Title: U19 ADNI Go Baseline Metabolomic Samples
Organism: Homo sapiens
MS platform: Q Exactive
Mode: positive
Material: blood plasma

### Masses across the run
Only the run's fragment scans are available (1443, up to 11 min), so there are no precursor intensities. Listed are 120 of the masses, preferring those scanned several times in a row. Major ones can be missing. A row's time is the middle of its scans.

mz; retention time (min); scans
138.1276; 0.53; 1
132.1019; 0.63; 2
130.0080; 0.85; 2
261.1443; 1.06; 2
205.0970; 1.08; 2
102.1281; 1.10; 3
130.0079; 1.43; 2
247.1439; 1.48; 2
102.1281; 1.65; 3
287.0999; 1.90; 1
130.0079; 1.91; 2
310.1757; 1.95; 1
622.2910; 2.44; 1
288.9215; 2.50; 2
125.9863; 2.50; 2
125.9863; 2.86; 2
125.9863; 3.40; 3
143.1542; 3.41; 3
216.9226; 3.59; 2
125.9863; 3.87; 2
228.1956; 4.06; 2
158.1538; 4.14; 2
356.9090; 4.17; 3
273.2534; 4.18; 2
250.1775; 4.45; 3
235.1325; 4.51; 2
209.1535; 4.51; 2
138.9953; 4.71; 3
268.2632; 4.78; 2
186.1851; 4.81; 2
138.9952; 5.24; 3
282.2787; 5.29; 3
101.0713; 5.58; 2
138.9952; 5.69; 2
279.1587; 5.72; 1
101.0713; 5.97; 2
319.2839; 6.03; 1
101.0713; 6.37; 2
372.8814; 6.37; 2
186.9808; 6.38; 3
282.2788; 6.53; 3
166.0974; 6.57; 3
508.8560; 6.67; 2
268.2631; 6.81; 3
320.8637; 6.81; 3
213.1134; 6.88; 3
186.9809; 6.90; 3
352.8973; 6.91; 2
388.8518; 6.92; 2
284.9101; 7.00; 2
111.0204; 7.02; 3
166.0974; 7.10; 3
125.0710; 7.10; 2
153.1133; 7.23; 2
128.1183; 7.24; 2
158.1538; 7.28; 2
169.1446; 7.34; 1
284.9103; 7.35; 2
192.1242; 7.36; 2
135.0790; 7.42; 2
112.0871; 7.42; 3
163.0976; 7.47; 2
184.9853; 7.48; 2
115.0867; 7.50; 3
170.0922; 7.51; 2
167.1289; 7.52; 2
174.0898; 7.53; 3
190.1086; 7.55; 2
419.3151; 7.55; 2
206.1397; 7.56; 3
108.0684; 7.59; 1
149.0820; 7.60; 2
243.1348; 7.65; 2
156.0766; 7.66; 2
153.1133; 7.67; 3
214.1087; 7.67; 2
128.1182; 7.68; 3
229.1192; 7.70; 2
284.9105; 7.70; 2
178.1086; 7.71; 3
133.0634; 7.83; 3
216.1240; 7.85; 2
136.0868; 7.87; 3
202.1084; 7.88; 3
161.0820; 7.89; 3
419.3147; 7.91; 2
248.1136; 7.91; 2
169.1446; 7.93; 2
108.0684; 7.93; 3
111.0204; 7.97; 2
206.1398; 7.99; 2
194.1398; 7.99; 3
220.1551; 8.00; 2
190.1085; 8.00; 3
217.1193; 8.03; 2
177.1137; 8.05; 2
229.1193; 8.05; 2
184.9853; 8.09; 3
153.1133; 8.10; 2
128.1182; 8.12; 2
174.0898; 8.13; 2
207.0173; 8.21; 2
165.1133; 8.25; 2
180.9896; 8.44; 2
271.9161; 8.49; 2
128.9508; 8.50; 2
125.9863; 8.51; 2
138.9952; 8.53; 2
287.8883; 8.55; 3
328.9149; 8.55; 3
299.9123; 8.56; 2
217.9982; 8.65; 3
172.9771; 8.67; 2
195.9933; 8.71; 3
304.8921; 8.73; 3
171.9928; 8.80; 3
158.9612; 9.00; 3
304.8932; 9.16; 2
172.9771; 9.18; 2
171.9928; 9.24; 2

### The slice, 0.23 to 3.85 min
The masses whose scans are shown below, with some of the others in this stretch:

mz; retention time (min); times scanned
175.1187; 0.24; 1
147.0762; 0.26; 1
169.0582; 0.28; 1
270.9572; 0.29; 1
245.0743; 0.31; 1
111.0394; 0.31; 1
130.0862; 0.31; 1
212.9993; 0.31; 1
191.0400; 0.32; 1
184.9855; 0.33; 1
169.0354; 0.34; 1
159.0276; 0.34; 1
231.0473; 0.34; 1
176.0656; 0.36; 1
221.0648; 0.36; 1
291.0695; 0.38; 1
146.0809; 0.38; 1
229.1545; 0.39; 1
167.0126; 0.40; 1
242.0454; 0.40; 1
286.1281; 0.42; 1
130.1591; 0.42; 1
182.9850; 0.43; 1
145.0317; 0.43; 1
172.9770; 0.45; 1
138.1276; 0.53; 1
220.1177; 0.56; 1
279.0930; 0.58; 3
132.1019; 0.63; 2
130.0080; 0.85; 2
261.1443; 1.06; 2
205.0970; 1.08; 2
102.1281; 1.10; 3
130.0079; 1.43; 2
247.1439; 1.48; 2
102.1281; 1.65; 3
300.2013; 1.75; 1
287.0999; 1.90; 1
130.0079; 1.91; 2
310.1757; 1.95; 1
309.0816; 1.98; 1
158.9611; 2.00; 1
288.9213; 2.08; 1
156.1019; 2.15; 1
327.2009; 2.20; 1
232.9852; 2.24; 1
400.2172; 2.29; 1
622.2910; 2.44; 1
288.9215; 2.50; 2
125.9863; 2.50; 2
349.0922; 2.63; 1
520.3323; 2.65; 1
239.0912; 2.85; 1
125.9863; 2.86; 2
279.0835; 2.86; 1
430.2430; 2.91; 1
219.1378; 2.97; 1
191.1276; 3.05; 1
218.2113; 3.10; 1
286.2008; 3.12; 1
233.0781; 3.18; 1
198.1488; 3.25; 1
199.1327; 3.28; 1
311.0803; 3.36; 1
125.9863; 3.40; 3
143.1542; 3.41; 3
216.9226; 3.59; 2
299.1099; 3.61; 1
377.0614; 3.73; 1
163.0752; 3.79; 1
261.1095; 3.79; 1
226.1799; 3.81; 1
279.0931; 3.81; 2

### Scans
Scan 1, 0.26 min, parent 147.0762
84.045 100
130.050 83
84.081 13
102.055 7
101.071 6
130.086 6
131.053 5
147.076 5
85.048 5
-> Neutral losses: H3N (ammonia) to 130.050, CH2O2 (formic acid (or H2O + CO)) to 101.071. Neutral formula C5H10N2O3 ([M+H]+); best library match Glutamine, SMILES N=C(O)CCC(N)C(=O)O. (Organic acids and derivatives > Carboxylic acids and derivatives)

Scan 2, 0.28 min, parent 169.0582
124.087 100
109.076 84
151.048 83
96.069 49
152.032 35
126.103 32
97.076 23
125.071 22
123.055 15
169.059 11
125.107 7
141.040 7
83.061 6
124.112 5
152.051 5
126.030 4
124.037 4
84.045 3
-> Comes out with scan 1, and together they fit one molecule, C5H10N2O3, as [M+H]+ there and [M+Na]+ here. That would make the ion C5H10N2NaO3+.

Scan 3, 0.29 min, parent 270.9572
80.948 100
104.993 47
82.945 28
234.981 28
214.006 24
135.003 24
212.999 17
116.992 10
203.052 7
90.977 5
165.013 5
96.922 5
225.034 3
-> Likely inorganic or metal-containing ion. A better scan would help confirm this. (p = 0.78)

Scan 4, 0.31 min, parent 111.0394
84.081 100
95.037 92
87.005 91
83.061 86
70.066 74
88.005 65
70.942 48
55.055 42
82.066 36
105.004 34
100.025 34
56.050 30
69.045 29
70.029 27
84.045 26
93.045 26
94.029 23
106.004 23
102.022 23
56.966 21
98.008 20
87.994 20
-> No confident formula. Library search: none.

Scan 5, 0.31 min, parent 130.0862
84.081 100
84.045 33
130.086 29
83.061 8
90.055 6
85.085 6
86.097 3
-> Neutral losses: CH2O2 to 84.081, C2H6O to 84.045. Fragments: 90.055 C3H8NO2+, 84.081 C5H10N+, 84.045 C4H6NO+. Tentatively Pipecolic acid, O=C(O)C1CCCCN1 (C6H11NO2, [M+H]+). (p = 0.69). Likely class: Carboxylic acids and derivatives.
Candidates for C6H11NO2 [M+H]+, with the chance of each:
Pipecolic acid, O=C(O)C1CCCCN1 0.69
other 0.31

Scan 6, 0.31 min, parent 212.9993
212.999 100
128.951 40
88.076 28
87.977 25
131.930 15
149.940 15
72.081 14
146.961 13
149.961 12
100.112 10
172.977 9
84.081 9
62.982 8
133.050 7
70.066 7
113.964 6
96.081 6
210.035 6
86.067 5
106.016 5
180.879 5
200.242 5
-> Likely inorganic or metal-containing ion. (p = 0.80)

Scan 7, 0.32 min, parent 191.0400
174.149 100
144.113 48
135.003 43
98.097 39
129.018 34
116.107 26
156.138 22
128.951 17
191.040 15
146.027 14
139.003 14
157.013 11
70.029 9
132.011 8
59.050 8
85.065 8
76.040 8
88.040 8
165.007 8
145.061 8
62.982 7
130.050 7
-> Comes out with scan 1, and together they fit one molecule, C5H10N2O3, as [M+H]+ there and [M+2Na-H]+ here. Going by this scan only: No confident formula. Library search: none.

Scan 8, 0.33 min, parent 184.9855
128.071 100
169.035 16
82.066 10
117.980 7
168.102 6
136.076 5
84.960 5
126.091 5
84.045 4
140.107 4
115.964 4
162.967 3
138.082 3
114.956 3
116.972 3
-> Likely inorganic or metal-containing ion. A better scan would help confirm this. (p = 0.78)

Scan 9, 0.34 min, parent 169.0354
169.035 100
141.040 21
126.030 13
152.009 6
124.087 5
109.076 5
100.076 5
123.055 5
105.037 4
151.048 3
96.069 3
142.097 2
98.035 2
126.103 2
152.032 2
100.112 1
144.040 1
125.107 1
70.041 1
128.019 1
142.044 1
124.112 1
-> Neutral losses: NH3 to 152.009, CO to 141.040, HNCO to 126.030. Assigned ions: 141.040 C4H5N4O2+, 126.030 C4H4N3O2+, 98.035 C3H4N3O+. [M+H]+ of C5H4N4O3, probably Uric acid, O=c1[nH]c(=O)c2[nH]c(O)nc2[nH]1. (p = 0.78). Likely class: Imidazopyrimidines.
Candidates for C5H4N4O3 [M+H]+, with the chance of each:
Uric acid, O=c1[nH]c(=O)c2[nH]c(O)nc2[nH]1 0.78
2,4-dihydro-1H-pyrazolo[4,3-d]pyrimidine-3,5,7-trione, O=c1[nH]c(=O)c2[nH][nH]c(=O)c2[nH]1 0.05
other 0.17

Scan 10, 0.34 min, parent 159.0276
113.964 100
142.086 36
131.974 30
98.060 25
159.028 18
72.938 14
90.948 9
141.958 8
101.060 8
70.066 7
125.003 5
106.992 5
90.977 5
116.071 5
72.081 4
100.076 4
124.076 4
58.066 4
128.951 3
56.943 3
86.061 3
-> Likely inorganic or metal-containing ion. A better scan would help confirm this. (p = 0.78)

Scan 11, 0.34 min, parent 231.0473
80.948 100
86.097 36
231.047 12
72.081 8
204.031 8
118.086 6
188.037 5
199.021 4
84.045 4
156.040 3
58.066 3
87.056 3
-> No confident formula. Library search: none.

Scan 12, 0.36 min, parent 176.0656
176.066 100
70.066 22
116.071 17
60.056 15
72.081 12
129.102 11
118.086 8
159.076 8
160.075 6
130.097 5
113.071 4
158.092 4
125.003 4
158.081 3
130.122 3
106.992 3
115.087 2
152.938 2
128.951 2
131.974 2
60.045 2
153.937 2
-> By mass alone: 113.071 C5H9N2O+. No confident formula. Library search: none.

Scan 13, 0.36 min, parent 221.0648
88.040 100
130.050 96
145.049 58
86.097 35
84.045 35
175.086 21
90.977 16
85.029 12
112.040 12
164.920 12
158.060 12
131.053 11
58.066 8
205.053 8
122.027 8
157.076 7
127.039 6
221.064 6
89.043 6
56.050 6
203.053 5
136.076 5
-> Likely formula C7H10N4O3 ([M+Na]+, ion C7H10N4NaO3+). This ion alone may not settle the call. (p = 0.77)

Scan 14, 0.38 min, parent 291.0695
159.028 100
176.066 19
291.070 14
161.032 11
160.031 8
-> Neutral losses: C5H8O4 to 159.028. [M+Na]+ of C10H12N4O5, probably Inosine, O=c1nc[nH]c2c1ncn2C1OC(CO)C(O)C1O. (p = 0.82). Likely class: Purine nucleosides.
Candidates for C10H12N4O5 [M+Na]+, with the chance of each:
Inosine, O=c1nc[nH]c2c1ncn2C1OC(CO)C(O)C1O 0.82
Allopurinol riboside, OCC1OC(n2ncc3c(O)ncnc32)C(O)C1O 0.03
other 0.15

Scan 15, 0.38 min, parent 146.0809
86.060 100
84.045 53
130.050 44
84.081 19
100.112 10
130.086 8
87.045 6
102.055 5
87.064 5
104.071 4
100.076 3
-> Neutral losses: C2H4O2 to 86.060. Peaks explained: 130.050 C5H8NO3+, 86.060 C4H8NO+, 84.081 C5H10N+, 84.045 C4H6NO+. [M+H]+ of C6H11NO3, probably 4-acetamidobutanoate, CC(=O)NCCCC(=O)O. (p = 0.83). Likely class: Carboxylic acids and derivatives.
Candidates for C6H11NO3 [M+H]+, with the chance of each:
4-acetamidobutanoate, CC(=O)NCCCC(=O)O 0.83
other 0.17

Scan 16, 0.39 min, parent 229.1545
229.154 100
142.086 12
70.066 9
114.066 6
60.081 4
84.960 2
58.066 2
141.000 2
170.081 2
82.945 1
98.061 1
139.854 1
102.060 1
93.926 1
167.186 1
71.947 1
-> Neutral losses: C3H9N to 170.081. Fragments: 142.086 C7H12NO2+, 70.066 C4H8N+, 60.081 C3H10N+. Tentatively Tmap, CC(C(=O)N1CCCC1C(=O)[O-])[N+](C)(C)C (C11H21N2O3, [M]+). (p = 0.64). Likely class: Carboxylic acids and derivatives.
Candidates for C11H20N2O3 [M]+, with the chance of each:
Tmap, CC(C(=O)N1CCCC1C(=O)[O-])[N+](C)(C)C 0.64
other 0.36

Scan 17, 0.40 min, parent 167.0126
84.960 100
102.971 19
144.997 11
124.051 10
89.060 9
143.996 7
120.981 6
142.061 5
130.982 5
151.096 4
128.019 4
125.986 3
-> Likely inorganic or metal-containing ion. (p = 0.80)

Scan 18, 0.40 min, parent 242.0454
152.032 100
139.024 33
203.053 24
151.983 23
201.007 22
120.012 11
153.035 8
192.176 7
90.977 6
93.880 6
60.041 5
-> Likely formula C8H13NO4S ([M+Na]+, ion C8H13NNaO4S+). (p = 0.71). Likely class: Carboxylic acids and derivatives.
Candidates for C8H13NO4S [M+Na]+, with the chance of each:
N-acetylalliin, C=CCS(=O)CC(NC(C)=O)C(=O)O 0.12
other 0.88

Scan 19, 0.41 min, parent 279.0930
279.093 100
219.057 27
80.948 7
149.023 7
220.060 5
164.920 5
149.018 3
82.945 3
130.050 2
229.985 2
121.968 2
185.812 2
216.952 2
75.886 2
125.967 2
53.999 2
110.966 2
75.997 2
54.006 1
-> Best ion formula, uncertain: C18H16OP+. A better scan would help confirm this.

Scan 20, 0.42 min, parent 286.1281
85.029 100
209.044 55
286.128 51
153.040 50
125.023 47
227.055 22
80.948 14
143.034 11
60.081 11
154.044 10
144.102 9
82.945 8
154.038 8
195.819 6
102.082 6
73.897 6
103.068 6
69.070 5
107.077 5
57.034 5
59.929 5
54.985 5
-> Neutral losses: C3H9N to 227.055. Likely formula C13H19NO6 ([M+H]+, ion C13H20NO6+). (p = 0.85).
Candidates for C13H19NO6 [M+H]+, with the chance of each:
5-hydroxymethyl-2-furoylcarnitine, C[N+](C)(C)CC(CC(=O)[O-])OC(=O)c1ccc(CO)o1 0.51
C=C(C(=C)C(=O)OC(CC(=O)[O-])C[N+](C)(C)C)C(=O)O 0.06
other 0.43

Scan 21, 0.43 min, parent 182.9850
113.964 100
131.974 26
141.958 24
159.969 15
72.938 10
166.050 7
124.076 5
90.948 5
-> Likely inorganic or metal-containing ion. (p = 0.80)

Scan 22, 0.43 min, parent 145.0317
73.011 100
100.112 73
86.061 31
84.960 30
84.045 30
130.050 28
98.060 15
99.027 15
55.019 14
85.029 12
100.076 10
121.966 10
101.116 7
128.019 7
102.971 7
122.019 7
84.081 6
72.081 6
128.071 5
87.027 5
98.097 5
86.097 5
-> Neutral losses: CH2O2 to 99.027. Ion formula C6H9O2S+; adduct and structure open. This ion alone may not settle the call. Much of the strong signal is not assigned to this ion.

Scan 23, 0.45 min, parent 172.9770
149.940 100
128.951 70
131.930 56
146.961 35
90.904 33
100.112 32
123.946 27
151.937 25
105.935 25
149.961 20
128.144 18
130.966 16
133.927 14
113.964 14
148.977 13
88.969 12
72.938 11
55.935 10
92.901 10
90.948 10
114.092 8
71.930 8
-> Likely inorganic or metal-containing ion. (p = 0.80)

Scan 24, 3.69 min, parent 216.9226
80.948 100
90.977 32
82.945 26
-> Probably not a sample metabolite as such: salt cluster ion, C2O2ClF3Na3+. (p = 0.97)

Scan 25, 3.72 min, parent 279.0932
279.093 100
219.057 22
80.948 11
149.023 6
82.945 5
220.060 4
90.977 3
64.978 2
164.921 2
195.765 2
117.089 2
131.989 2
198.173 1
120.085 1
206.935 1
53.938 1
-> Ion formula C18H16OP+; adduct and structure open. A better scan would help confirm this.

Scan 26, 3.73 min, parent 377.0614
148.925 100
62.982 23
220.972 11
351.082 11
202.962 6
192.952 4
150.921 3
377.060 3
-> Likely inorganic or metal-containing ion. (p = 0.80)

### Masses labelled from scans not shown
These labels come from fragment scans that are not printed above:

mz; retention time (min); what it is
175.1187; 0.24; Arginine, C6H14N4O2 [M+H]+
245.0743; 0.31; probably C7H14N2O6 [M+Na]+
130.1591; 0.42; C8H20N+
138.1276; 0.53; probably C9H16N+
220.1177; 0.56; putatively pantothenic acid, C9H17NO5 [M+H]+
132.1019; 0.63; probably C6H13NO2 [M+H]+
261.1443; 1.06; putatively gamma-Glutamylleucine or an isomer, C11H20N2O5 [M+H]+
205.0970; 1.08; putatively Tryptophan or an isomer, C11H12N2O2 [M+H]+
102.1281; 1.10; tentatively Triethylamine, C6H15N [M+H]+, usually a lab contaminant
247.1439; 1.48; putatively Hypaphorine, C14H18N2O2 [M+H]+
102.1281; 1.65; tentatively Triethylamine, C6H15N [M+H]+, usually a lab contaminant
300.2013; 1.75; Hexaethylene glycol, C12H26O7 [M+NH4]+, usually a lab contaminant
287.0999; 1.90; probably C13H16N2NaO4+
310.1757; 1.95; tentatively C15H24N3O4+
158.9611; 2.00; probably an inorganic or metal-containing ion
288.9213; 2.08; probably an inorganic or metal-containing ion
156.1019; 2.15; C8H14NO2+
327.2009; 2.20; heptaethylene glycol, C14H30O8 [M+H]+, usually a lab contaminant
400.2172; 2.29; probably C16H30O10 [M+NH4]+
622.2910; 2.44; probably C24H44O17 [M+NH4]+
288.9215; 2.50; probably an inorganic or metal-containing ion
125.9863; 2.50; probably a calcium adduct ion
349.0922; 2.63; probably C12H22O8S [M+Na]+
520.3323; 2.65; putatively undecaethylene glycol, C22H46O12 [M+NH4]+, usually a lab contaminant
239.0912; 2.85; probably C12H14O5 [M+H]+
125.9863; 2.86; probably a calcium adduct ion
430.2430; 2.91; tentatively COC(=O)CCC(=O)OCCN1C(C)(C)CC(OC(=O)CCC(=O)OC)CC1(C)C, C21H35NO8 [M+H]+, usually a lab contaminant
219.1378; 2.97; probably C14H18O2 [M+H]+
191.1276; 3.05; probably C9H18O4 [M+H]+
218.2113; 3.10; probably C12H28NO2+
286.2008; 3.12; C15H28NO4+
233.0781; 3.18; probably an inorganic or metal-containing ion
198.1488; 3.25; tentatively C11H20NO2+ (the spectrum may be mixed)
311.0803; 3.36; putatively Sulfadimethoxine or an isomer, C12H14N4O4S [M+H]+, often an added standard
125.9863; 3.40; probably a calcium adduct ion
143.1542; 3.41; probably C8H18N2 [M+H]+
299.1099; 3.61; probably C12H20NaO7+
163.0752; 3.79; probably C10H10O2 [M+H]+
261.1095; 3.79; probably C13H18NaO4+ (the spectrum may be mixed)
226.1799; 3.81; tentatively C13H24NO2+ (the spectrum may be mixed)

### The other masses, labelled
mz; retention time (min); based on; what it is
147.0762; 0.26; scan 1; putatively Glutamine, C5H10N2O3 [M+H]+
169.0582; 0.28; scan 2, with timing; probably [M+Na]+ of the molecule that gives 147.0762 (putatively Glutamine)
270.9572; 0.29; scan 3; probably an inorganic or metal-containing ion
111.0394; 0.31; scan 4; unlabelled
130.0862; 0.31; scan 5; tentatively Pipecolic acid, C6H11NO2 [M+H]+
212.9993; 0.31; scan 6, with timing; probably [M+2Na-H]+ of the molecule that gives 169.0354 (likely Uric acid)
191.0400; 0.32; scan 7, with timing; probably [M+2Na-H]+ of the molecule that gives 147.0762 (putatively Glutamine)
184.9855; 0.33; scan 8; probably an inorganic or metal-containing ion
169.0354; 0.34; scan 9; likely Uric acid, C5H4N4O3 [M+H]+
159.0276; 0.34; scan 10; probably an inorganic or metal-containing ion
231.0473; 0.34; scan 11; unlabelled
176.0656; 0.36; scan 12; unlabelled
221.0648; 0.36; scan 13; probably C7H10N4O3 [M+Na]+
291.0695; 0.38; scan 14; likely Inosine, C10H12N4O5 [M+Na]+
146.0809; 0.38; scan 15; likely 4-acetamidobutanoate, C6H11NO3 [M+H]+
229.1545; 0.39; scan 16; tentatively Tmap, C11H21N2O3 [M]+
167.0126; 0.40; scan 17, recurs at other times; probably an inorganic or metal-containing ion (perhaps background, or a peak's tail)
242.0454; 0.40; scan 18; probably C8H13NO4S [M+Na]+
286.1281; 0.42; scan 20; probably C13H19NO6 [M+H]+
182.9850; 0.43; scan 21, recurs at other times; probably an inorganic or metal-containing ion (perhaps background, or a peak's tail)
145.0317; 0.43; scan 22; probably C6H9O2S+ (the spectrum may be mixed)
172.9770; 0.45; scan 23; probably an inorganic or metal-containing ion
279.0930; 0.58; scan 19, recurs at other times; tentatively C18H16OP+ (perhaps background, or a peak's tail)
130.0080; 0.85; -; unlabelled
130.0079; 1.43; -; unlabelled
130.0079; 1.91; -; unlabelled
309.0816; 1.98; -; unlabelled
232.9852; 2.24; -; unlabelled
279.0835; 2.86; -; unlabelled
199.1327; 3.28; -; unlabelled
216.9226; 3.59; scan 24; probably a salt cluster ion
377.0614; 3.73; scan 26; probably an inorganic or metal-containing ion
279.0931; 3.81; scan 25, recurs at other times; probably C18H16OP+ (perhaps background, or a peak's tail)

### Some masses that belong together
- At 0.26 min, 3 masses probably come from one molecule, putatively Glutamine (C5H10N2O3): 147.0762 [M+H]+, 169.0582 [M+Na]+ and 191.0400 [M+2Na-H]+.
- At 0.34 min, 2 masses probably come from one molecule, likely Uric acid (C5H4N4O3): 169.0354 [M+H]+ and 212.9993 [M+2Na-H]+.